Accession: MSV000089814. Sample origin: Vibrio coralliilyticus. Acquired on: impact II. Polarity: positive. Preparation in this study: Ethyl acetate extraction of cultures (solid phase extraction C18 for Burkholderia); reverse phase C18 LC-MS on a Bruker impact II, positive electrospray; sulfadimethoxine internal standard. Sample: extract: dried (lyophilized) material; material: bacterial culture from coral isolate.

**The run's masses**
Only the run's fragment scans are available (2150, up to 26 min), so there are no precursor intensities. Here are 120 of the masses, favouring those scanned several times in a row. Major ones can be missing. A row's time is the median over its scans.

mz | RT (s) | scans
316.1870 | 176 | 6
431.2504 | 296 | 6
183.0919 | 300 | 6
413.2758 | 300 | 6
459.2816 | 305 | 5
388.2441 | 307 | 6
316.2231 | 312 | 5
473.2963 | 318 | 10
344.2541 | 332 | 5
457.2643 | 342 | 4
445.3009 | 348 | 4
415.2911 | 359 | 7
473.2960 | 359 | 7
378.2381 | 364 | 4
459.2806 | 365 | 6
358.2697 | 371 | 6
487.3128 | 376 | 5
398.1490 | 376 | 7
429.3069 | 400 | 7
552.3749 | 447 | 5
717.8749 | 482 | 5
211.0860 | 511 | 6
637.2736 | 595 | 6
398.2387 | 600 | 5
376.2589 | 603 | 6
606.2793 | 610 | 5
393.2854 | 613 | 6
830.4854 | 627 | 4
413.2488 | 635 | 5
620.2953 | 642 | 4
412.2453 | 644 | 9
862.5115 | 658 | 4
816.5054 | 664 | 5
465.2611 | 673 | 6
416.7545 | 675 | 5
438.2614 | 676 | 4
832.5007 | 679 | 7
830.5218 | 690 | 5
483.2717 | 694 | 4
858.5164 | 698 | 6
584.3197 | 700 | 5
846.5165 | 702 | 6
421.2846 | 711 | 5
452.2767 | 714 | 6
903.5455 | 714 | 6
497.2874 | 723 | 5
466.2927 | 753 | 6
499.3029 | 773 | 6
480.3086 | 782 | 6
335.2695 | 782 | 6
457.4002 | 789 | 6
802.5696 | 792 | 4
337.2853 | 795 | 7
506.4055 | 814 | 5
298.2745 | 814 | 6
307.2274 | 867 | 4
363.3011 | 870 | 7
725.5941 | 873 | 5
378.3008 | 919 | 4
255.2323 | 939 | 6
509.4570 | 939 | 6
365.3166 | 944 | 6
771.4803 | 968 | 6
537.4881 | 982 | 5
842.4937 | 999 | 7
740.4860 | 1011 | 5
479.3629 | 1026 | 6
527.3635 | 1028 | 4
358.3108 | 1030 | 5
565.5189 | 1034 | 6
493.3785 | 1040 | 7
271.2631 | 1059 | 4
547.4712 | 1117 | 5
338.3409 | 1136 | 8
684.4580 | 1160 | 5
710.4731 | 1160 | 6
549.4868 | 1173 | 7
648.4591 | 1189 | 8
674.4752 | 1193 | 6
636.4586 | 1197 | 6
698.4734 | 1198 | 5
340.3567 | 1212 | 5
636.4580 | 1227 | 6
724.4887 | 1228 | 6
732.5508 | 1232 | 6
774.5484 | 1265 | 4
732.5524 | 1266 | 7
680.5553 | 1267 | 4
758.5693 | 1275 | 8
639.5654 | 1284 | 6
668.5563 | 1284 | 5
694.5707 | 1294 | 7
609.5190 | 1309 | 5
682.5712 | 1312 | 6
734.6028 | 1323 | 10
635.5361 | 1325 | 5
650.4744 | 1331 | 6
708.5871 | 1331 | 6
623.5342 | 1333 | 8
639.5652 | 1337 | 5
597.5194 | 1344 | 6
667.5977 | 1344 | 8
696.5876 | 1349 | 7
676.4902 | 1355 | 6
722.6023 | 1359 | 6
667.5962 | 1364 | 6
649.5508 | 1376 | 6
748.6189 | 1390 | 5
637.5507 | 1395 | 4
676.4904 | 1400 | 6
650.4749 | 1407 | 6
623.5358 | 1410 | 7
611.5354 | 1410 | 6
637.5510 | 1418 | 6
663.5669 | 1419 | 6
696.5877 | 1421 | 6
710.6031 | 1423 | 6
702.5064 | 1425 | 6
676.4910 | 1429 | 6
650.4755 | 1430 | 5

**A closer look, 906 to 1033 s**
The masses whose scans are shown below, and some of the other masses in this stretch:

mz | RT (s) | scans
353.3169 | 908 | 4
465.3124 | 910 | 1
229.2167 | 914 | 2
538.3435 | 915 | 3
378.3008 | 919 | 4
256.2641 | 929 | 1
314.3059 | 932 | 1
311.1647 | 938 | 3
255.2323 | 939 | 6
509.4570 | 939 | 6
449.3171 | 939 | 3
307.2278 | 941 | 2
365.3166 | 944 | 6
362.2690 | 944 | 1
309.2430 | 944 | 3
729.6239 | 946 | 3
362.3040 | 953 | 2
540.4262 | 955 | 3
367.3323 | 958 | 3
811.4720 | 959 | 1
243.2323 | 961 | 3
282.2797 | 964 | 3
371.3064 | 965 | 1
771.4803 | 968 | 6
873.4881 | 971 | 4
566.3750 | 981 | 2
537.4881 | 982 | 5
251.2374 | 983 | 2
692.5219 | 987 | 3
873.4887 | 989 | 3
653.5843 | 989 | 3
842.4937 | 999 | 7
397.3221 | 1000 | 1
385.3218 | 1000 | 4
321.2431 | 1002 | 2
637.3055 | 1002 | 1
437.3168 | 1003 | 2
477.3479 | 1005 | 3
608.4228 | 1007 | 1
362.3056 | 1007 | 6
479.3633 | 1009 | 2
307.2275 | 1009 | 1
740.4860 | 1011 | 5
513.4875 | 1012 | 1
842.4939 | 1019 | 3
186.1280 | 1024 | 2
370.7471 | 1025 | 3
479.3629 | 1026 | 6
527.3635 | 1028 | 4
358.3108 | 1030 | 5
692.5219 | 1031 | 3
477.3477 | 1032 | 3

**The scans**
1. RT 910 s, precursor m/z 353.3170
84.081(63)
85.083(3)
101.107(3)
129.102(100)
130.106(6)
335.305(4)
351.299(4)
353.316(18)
Composition C21H41N2O2+; not identified further.
Chance of each structure: CCCCCCCCCCCCCCC(=O)NC1CCCCNC1=O as [M+H]+ (in silico) (12%) | 6-amino-2-(pentadecanoylamino)hexanoic acid, CCCCCCCCCCCCCCC(=O)NC(CCCCN)C(=O)O as [M+H-H2O]+ (in silico) (5%) | not listed (83%)

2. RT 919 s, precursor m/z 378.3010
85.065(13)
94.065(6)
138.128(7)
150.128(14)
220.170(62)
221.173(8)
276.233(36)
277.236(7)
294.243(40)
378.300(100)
Composition C23H40NO3+; not identified further.

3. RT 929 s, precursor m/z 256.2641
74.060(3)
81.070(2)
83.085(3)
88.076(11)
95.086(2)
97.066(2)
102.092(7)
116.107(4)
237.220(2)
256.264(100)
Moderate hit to Palmitamide, C(CCCCC)CCCCCCCCCC(N)=O; C16H33NO as [M+H]+. The formula is firmer than the structure. Chain isomers are possible.

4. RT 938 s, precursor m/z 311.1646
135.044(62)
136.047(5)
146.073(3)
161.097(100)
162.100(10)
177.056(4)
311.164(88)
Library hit: Avobenzone; C20H22O3; [M+H]+; COc1ccc(C(=O)CC(=O)c2ccc(C(C)(C)C)cc2)cc1.

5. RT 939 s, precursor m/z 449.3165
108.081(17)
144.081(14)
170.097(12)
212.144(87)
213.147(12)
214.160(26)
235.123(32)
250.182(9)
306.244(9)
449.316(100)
C29H41N2O2+; most likely C29H40N2O2 as [M+H]+. No structure assigned.

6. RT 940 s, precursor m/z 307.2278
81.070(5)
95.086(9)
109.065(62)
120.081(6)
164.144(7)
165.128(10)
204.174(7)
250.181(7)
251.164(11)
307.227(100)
Neutral losses: C4H8 to 251.164. C19H31O3+; most likely C19H30O3 as [M+H]+. No structure assigned.
Chance of each structure for C19H30O3 [M+H]+: 9-(3-methyl-5-pentylfuran-2-yl)non-8-enoic acid, CCCCCc1cc(C)c(C=CCCCCCCC(=O)O)o1 (13%) | CCC=CC(CC)CC(C)Cc1cc(CC)c(CC(=O)O)o1 (8%) | not listed (79%)

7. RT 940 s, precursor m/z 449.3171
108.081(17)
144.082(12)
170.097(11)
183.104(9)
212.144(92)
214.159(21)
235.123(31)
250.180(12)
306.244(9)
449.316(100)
C29H41N2O2+; most likely C29H40N2O2 as [M+H]+. No structure assigned.

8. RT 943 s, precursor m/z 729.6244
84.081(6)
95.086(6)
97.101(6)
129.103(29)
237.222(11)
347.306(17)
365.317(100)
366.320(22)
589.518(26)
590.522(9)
The ion at 365.317 would be the monomer if this is a proton-bound dimer. Small ions: 97.101 C7H13+, 95.086 C7H11+, 84.081 C5H10N+. No formula scored well. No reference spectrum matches.

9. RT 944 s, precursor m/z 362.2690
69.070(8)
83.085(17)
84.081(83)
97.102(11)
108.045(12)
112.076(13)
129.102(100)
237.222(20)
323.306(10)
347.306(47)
Small ions: 97.102 C7H13+, 84.081 C5H10N+, 83.085 C6H11+, 69.070 C5H9+. No formula scored well. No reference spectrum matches.

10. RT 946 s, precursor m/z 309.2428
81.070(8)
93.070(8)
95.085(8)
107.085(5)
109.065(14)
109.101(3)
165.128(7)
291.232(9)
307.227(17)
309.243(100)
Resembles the [M+H-H2O]+ spectrum of FA 18:3;O2 (m/z 293.2111); the precursor differs by +CH4. That gives C19H33O3+. The scaffold is a hypothesis.

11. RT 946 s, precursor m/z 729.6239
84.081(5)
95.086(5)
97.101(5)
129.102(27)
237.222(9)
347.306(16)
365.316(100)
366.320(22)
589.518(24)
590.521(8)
C44H81N4O4+; most likely C22H40N2O2 as [2M+H]+. No structure assigned. Another ion of the same compound would help confirm this.

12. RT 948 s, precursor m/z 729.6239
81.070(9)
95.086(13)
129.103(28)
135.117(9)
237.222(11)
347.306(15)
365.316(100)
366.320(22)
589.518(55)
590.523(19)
Tentative composition C44H81N4O4+. Another ion of the same compound would help confirm this.

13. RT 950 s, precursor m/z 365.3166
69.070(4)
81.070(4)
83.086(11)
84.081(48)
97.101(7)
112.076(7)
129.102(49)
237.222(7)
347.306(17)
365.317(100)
Appears at about the same time as scan 11, and the two masses fit one molecule, C22H40N2O2, as [2M+H]+ there and [M+H]+ here. That would make the ion C22H41N2O2+.

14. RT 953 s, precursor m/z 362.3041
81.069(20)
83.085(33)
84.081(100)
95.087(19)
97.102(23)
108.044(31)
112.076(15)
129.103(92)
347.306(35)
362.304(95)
Tentatively the lipid NAE 19:1 (C21H41NO2, [M+Na]+). Another ion of the same compound would help confirm this.

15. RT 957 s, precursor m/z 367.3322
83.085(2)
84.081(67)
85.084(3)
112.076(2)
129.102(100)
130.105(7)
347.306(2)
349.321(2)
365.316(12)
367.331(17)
Level 3: related to the [M+H]+ ion of Lys-C16:0, CCCCCCCCCCCCCCCC(=O)NC(CCCCN)C(=O)O, with -H2O (-18.0106 Da). Ion formula C22H43N2O2+. The scaffold is a hypothesis.

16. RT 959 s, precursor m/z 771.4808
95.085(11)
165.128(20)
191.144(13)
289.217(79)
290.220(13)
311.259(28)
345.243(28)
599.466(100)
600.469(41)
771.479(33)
Small ions: 95.085 C7H11+. No formula scored well. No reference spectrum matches.

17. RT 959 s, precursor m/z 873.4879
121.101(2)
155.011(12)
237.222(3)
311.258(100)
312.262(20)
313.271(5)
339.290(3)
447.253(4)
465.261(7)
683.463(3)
C41H79O15P2+; most likely C41H78O15P2 as [M+H]+. No structure assigned.
Chance of each structure for C41H78O15P2 [M+H]+: CCCCCCC=CCCCCCCCC(=O)OCC(O)COP(=O)(O)OCC(O)COP(=O)(O)OCC(O)COC(=O)CCCCCCCC=CCCCCCC (20%) | not listed (80%)

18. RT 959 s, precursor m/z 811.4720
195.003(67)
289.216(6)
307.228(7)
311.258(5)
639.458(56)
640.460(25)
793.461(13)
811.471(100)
Neutral losses: H2O to 793.461. Tentative composition C41H73NaO12P+.

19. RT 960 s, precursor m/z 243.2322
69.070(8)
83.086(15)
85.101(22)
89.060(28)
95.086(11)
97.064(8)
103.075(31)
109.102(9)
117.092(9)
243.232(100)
Tentatively the lipid FA 15:0 (C15H30O2, [M+H]+).

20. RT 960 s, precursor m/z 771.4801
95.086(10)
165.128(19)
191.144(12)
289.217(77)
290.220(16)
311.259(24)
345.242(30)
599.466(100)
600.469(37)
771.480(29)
Small ions: 165.128 C11H17O+, 95.086 C7H11+. No formula scored well. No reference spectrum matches.

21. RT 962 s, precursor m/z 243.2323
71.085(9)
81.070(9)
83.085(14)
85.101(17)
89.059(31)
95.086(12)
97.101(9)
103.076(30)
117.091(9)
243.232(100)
Composition C15H31O2+; not identified further.

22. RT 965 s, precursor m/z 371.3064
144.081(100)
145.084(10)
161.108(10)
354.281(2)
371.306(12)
Putatively tryptamine-C14:0 (C24H38N2O, [M+H]+): CCCCCCCCCCCCCC(=O)NCCc1c[nH]c2ccccc12 The spectrum does not place double bonds or branches.

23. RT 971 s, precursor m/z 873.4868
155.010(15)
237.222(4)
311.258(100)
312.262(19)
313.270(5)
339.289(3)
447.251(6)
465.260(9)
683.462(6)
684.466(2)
C41H79O15P2+; most likely C41H78O15P2 as [M+H]+. No structure assigned.
Chance of each structure for C41H78O15P2 [M+H]+: CCCCCCC=CCCCCCCCC(=O)OCC(O)COP(=O)(O)OCC(O)COP(=O)(O)OCC(O)COC(=O)CCCCCCCC=CCCCCCC (20%) | not listed (80%)

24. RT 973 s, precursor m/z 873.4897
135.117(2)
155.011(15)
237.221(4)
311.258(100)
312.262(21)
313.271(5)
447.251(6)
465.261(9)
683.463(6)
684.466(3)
C41H79O15P2+; most likely C41H78O15P2 as [M+H]+. No structure assigned. Class: Glycerophospholipids.
Chance of each structure for C41H78O15P2 [M+H]+: CCCCCCC=CCCCCCCCC(=O)OCC(O)COP(=O)(O)OCC(O)COP(=O)(O)OCC(O)COC(=O)CCCCCCCC=CCCCCCC (20%) | not listed (80%)

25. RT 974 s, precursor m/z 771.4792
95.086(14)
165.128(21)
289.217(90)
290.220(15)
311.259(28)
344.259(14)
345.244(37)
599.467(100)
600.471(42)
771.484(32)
Small ions: 95.086 C7H11+. No formula scored well. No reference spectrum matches.

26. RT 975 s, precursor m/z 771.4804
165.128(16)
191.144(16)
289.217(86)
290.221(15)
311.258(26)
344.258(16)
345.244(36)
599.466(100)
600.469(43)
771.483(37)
No formula scored well. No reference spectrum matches.

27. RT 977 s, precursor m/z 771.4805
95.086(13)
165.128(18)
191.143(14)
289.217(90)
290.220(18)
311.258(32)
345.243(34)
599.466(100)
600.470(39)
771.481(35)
Small ions: 95.086 C7H11+. No formula scored well. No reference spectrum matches.

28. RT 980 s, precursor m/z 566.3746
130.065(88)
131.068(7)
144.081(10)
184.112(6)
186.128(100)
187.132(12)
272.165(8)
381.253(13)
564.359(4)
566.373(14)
Small ions: 144.081 C10H10N+, 130.065 C9H8N+. No formula scored well. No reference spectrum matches.

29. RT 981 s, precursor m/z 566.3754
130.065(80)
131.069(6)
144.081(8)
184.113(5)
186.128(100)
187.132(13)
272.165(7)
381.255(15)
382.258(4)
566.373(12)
Small ions: 144.081 C10H10N+, 130.065 C9H8N+. No formula scored well. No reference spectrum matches.

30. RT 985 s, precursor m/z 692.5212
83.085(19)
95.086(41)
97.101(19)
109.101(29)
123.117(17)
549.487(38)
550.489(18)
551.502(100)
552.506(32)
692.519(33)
Lipid: PE 32:0 (C37H74NO8P, [M+H]+). Only the total of carbons and double bonds is known.

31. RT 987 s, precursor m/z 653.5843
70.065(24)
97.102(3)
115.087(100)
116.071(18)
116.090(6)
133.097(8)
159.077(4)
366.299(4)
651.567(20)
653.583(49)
C39H77N2O5+; most likely C39H76N2O5 as [M+H]+. No structure assigned.
Chance of each structure for C39H76N2O5 [M+H]+: CCCCCCCCCCCCCCCCC(=O)OC(CCCCCCCCCCCCCC)CC(=O)NC(CCCN)C(=O)O (15%) | CC(C)CCCCCCCCCCCCCC(=O)OC(CCCCCCCCCCCC(C)C)CC(=O)NC(CCCN)C(=O)O (in silico) (6%) | CCCCCCCCCCCCCCCCC(=O)OC(CCCCCCCC)CCCCCCCC(=O)NC(CCCN)C(=O)O (3%) | not listed (76%)

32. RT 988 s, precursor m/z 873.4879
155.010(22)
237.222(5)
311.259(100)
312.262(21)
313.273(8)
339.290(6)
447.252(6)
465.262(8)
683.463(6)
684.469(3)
C41H79O15P2+; most likely C41H78O15P2 as [M+H]+. No structure assigned. Class: Glycerophospholipids.
Chance of each structure for C41H78O15P2 [M+H]+: CCCCCCC=CCCCCCCCC(=O)OCC(O)COP(=O)(O)OCC(O)COP(=O)(O)OCC(O)COC(=O)CCCCCCCC=CCCCCCC (20%) | not listed (80%)

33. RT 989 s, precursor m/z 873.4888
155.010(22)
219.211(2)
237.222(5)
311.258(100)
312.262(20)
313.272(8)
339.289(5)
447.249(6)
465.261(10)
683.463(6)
C41H79O15P2+; most likely C41H78O15P2 as [M+H]+. No structure assigned.
Chance of each structure for C41H78O15P2 [M+H]+: CCCCCCC=CCCCCCCCC(=O)OCC(O)COP(=O)(O)OCC(O)COP(=O)(O)OCC(O)COC(=O)CCCCCCCC=CCCCCCC (20%) | not listed (80%)

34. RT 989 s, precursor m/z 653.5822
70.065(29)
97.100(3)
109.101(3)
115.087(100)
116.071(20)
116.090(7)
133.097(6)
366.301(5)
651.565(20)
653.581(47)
C39H77N2O5+; most likely C39H76N2O5 as [M+H]+. No structure assigned.
Chance of each structure for C39H76N2O5 [M+H]+: CCCCCCCCCCCCCCCCC(=O)OC(CCCCCCCCCCCCCC)CC(=O)NC(CCCN)C(=O)O (15%) | CC(C)CCCCCCCCCCCCCC(=O)OC(CCCCCCCCCCCC(C)C)CC(=O)NC(CCCN)C(=O)O (in silico) (6%) | CCCCCCCCCCCCCCCCC(=O)OC(CCCCCCCC)CCCCCCCC(=O)NC(CCCN)C(=O)O (3%) | not listed (76%)

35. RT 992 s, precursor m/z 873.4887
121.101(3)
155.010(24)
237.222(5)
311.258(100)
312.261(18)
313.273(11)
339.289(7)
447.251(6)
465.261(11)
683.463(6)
C41H79O15P2+; most likely C41H78O15P2 as [M+H]+. No structure assigned.
Chance of each structure for C41H78O15P2 [M+H]+: CCCCCCC=CCCCCCCCC(=O)OCC(O)COP(=O)(O)OCC(O)COP(=O)(O)OCC(O)COC(=O)CCCCCCCC=CCCCCCC (20%) | not listed (80%)

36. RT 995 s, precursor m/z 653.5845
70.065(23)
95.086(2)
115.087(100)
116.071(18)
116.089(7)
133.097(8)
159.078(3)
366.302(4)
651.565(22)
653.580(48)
C39H77N2O5+; most likely C39H76N2O5 as [M+H]+. No structure assigned. Class: Carboxylic acids and derivatives.
Chance of each structure for C39H76N2O5 [M+H]+: CCCCCCCCCCCCCCCCC(=O)OC(CCCCCCCCCCCCCC)CC(=O)NC(CCCN)C(=O)O (15%) | CC(C)CCCCCCCCCCCCCC(=O)OC(CCCCCCCCCCCC(C)C)CC(=O)NC(CCCN)C(=O)O (in silico) (6%) | CCCCCCCCCCCCCCCCC(=O)OC(CCCCCCCC)CCCCCCCC(=O)NC(CCCN)C(=O)O (3%) | not listed (76%)

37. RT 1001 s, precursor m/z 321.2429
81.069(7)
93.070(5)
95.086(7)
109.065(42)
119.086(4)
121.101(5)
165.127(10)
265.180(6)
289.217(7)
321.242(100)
Neutral losses: CH4O to 289.217, C4H8 to 265.180. C20H33O3+; most likely C20H32O3 as [M+H]+. No structure assigned.

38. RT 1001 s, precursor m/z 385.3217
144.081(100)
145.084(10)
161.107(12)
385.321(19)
C25H41N2O+; most likely C25H40N2O as [M+H]+. No structure assigned.

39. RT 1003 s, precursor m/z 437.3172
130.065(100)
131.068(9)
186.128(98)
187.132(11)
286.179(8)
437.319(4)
Composition C28H41N2O2+; not identified further.

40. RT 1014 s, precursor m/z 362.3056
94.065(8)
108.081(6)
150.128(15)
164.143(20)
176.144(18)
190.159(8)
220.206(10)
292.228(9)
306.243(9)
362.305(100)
Composition C23H40NO2+; not identified further.

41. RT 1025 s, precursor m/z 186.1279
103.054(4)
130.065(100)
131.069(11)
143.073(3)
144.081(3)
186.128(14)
Composition C13H16N+; not identified further.

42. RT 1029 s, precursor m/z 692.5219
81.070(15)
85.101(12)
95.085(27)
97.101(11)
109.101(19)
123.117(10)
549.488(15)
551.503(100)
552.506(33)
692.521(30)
Fragments are those of a phosphatidylethanolamine. Mass fits PE 32:0, C37H74NO8P, as [M+H]+.

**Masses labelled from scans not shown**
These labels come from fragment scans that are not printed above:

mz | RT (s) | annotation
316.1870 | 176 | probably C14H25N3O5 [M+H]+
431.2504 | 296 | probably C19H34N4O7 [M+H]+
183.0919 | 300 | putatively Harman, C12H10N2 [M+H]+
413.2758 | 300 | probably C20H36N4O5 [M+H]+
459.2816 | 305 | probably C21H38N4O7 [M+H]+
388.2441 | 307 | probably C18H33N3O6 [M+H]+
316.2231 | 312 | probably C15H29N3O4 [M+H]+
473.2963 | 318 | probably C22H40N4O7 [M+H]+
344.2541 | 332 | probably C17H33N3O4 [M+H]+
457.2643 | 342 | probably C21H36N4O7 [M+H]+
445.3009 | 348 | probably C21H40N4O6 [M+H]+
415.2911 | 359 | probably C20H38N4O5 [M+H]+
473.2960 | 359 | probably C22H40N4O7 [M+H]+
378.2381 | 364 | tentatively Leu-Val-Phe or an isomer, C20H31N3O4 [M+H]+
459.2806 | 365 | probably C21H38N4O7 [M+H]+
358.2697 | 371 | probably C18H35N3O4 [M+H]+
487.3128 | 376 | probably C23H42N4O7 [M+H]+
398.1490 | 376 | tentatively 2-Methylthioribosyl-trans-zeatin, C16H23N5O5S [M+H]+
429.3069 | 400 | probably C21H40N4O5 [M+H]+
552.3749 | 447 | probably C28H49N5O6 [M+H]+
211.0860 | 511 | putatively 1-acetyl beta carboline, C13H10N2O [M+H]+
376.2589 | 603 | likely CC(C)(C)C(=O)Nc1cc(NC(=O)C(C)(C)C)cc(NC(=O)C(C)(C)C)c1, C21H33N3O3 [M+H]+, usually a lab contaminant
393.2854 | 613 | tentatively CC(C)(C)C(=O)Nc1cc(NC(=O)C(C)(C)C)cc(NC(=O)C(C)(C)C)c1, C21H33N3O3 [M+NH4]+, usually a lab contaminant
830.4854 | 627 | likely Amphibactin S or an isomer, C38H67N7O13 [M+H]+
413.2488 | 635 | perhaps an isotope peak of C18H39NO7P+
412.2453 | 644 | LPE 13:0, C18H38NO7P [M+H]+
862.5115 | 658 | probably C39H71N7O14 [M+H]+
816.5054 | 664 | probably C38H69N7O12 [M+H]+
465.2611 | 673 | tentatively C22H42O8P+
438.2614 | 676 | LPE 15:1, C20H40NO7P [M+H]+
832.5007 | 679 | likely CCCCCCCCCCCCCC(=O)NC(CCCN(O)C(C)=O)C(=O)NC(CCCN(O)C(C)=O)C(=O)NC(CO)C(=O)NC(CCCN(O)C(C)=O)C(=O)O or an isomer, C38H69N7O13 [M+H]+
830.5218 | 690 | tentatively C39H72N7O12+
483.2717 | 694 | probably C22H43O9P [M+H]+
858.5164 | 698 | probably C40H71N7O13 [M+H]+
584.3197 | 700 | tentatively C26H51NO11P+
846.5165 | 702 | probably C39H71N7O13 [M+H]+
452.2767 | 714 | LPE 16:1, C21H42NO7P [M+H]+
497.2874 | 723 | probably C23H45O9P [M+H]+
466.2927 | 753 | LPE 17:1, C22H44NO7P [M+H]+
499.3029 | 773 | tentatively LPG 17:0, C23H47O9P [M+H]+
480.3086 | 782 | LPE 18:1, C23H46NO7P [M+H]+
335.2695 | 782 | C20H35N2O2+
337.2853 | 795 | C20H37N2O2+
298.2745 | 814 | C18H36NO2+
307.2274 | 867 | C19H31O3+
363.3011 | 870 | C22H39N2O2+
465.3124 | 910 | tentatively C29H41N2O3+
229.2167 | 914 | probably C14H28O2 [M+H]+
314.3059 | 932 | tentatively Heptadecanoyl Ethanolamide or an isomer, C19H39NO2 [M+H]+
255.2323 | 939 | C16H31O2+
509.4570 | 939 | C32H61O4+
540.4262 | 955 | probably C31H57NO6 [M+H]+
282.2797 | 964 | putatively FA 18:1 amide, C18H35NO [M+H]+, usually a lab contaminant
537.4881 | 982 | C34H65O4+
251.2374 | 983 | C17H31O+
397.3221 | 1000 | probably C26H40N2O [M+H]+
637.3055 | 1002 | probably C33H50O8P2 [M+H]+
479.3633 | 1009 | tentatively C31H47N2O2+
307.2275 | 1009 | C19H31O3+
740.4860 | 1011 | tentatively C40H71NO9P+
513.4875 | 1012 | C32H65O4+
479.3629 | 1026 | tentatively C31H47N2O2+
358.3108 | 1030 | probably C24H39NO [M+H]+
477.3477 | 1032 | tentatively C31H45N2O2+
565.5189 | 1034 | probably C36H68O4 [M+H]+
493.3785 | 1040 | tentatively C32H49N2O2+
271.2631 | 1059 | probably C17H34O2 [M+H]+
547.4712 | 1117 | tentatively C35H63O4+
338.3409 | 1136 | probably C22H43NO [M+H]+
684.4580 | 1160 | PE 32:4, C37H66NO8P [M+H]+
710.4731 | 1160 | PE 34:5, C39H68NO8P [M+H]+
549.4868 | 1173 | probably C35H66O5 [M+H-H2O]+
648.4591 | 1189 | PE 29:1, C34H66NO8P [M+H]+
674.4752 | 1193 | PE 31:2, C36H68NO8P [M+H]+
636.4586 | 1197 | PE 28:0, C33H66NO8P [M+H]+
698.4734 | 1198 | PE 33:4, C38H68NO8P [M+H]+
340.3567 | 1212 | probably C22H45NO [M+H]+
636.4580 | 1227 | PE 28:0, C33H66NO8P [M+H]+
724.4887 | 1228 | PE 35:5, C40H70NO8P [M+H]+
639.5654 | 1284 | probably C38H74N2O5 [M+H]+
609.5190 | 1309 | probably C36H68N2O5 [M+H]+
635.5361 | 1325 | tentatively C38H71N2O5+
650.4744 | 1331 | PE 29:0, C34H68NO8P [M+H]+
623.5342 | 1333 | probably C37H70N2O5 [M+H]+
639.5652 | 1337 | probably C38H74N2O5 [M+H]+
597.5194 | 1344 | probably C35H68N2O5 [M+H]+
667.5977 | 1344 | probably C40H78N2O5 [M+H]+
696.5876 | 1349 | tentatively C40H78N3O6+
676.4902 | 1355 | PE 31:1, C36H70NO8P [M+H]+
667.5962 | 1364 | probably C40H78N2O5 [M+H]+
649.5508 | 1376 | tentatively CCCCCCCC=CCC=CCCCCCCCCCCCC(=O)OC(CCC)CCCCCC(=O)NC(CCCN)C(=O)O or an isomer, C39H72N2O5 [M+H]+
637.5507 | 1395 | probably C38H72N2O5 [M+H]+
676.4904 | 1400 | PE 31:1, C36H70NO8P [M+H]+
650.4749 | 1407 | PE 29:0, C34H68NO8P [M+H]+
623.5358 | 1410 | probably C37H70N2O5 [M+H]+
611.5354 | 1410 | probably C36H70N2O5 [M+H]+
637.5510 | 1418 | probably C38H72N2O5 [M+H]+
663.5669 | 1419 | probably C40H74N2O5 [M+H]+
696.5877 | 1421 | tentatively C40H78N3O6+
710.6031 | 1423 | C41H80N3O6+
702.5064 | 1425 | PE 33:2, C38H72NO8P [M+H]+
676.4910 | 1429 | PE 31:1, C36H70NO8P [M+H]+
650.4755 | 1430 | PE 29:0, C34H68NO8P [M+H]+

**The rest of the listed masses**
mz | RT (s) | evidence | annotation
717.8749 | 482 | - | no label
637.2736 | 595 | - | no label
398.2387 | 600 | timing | probably [M+Na]+ of the molecule that gives 376.2589 (C21H33N3O3), usually a lab contaminant
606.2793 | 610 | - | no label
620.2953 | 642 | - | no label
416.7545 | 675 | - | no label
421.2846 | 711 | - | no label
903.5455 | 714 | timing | probably [2M+H]+ of the molecule that gives 452.2767 (LPE 16:1)
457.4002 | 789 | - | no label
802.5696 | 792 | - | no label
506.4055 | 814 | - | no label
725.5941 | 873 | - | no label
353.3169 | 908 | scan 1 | C21H41N2O2+
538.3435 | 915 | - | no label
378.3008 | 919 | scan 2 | C23H40NO3+
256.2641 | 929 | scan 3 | tentatively Palmitamide or an isomer, C16H33NO [M+H]+, usually a lab contaminant
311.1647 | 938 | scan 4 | putatively Avobenzone, C20H22O3 [M+H]+
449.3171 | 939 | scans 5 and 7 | probably C29H40N2O2 [M+H]+
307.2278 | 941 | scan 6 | probably C19H30O3 [M+H]+
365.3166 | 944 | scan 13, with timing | probably [M+H]+ of the molecule that gives 729.6239 (C22H40N2O2)
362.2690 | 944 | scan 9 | no label
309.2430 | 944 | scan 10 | C19H33O3+
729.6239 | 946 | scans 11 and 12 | probably C22H40N2O2 [2M+H]+
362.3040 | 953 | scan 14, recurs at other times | tentatively NAE 19:1, C21H41NO2 [M+Na]+ (perhaps background, or a peak's tail)
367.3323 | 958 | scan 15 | C22H43N2O2+
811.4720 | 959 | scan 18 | tentatively C41H73NaO12P+
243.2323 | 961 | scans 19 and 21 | tentatively FA 15:0, C15H30O2 [M+H]+
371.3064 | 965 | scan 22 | putatively tryptamine-C14:0 or an isomer, C24H38N2O [M+H]+
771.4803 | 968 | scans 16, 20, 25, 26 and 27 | no label
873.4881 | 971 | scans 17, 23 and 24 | probably C41H78O15P2 [M+H]+
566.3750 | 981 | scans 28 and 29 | no label
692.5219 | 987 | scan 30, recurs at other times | PE 32:0, C37H74NO8P [M+H]+ (perhaps background, or a peak's tail)
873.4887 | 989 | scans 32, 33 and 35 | probably C41H78O15P2 [M+H]+
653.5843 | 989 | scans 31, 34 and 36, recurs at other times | probably C39H76N2O5 [M+H]+ (perhaps background, or a peak's tail)
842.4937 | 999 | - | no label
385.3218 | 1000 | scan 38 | probably C25H40N2O [M+H]+
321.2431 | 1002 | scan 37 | probably C20H32O3 [M+H]+
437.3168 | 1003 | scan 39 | C28H41N2O2+
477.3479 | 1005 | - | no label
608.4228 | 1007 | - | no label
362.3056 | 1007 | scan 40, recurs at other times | C23H40NO2+ (perhaps background, or a peak's tail)
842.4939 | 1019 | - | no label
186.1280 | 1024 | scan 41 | C13H16N+
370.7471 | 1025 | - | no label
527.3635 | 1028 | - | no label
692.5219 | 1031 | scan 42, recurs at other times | PE 32:0, C37H74NO8P [M+H]+ (perhaps background, or a peak's tail)
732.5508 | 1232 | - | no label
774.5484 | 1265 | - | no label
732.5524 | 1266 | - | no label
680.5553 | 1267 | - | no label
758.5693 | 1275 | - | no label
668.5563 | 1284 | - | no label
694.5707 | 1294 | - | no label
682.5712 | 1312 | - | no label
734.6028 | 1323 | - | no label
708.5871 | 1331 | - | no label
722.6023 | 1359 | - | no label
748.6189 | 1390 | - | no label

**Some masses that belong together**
- At 603 s, 2 masses probably come from one molecule, likely CC(C)(C)C(=O)Nc1cc(NC(=O)C(C)(C)C)cc(NC(=O)C(C)(C)C)c1 (C21H33N3O3), usually a lab contaminant: 376.2589 [M+H]+ and 398.2387 [M+Na]+.
- At 714 s, 2 masses probably come from one molecule, LPE 16:1 (C21H42NO7P): 452.2767 [M+H]+ and 903.5455 [2M+H]+.
- At 946 s, 2 masses probably come from one molecule, C22H40N2O2: 729.6239 [2M+H]+ and 365.3166 [M+H]+.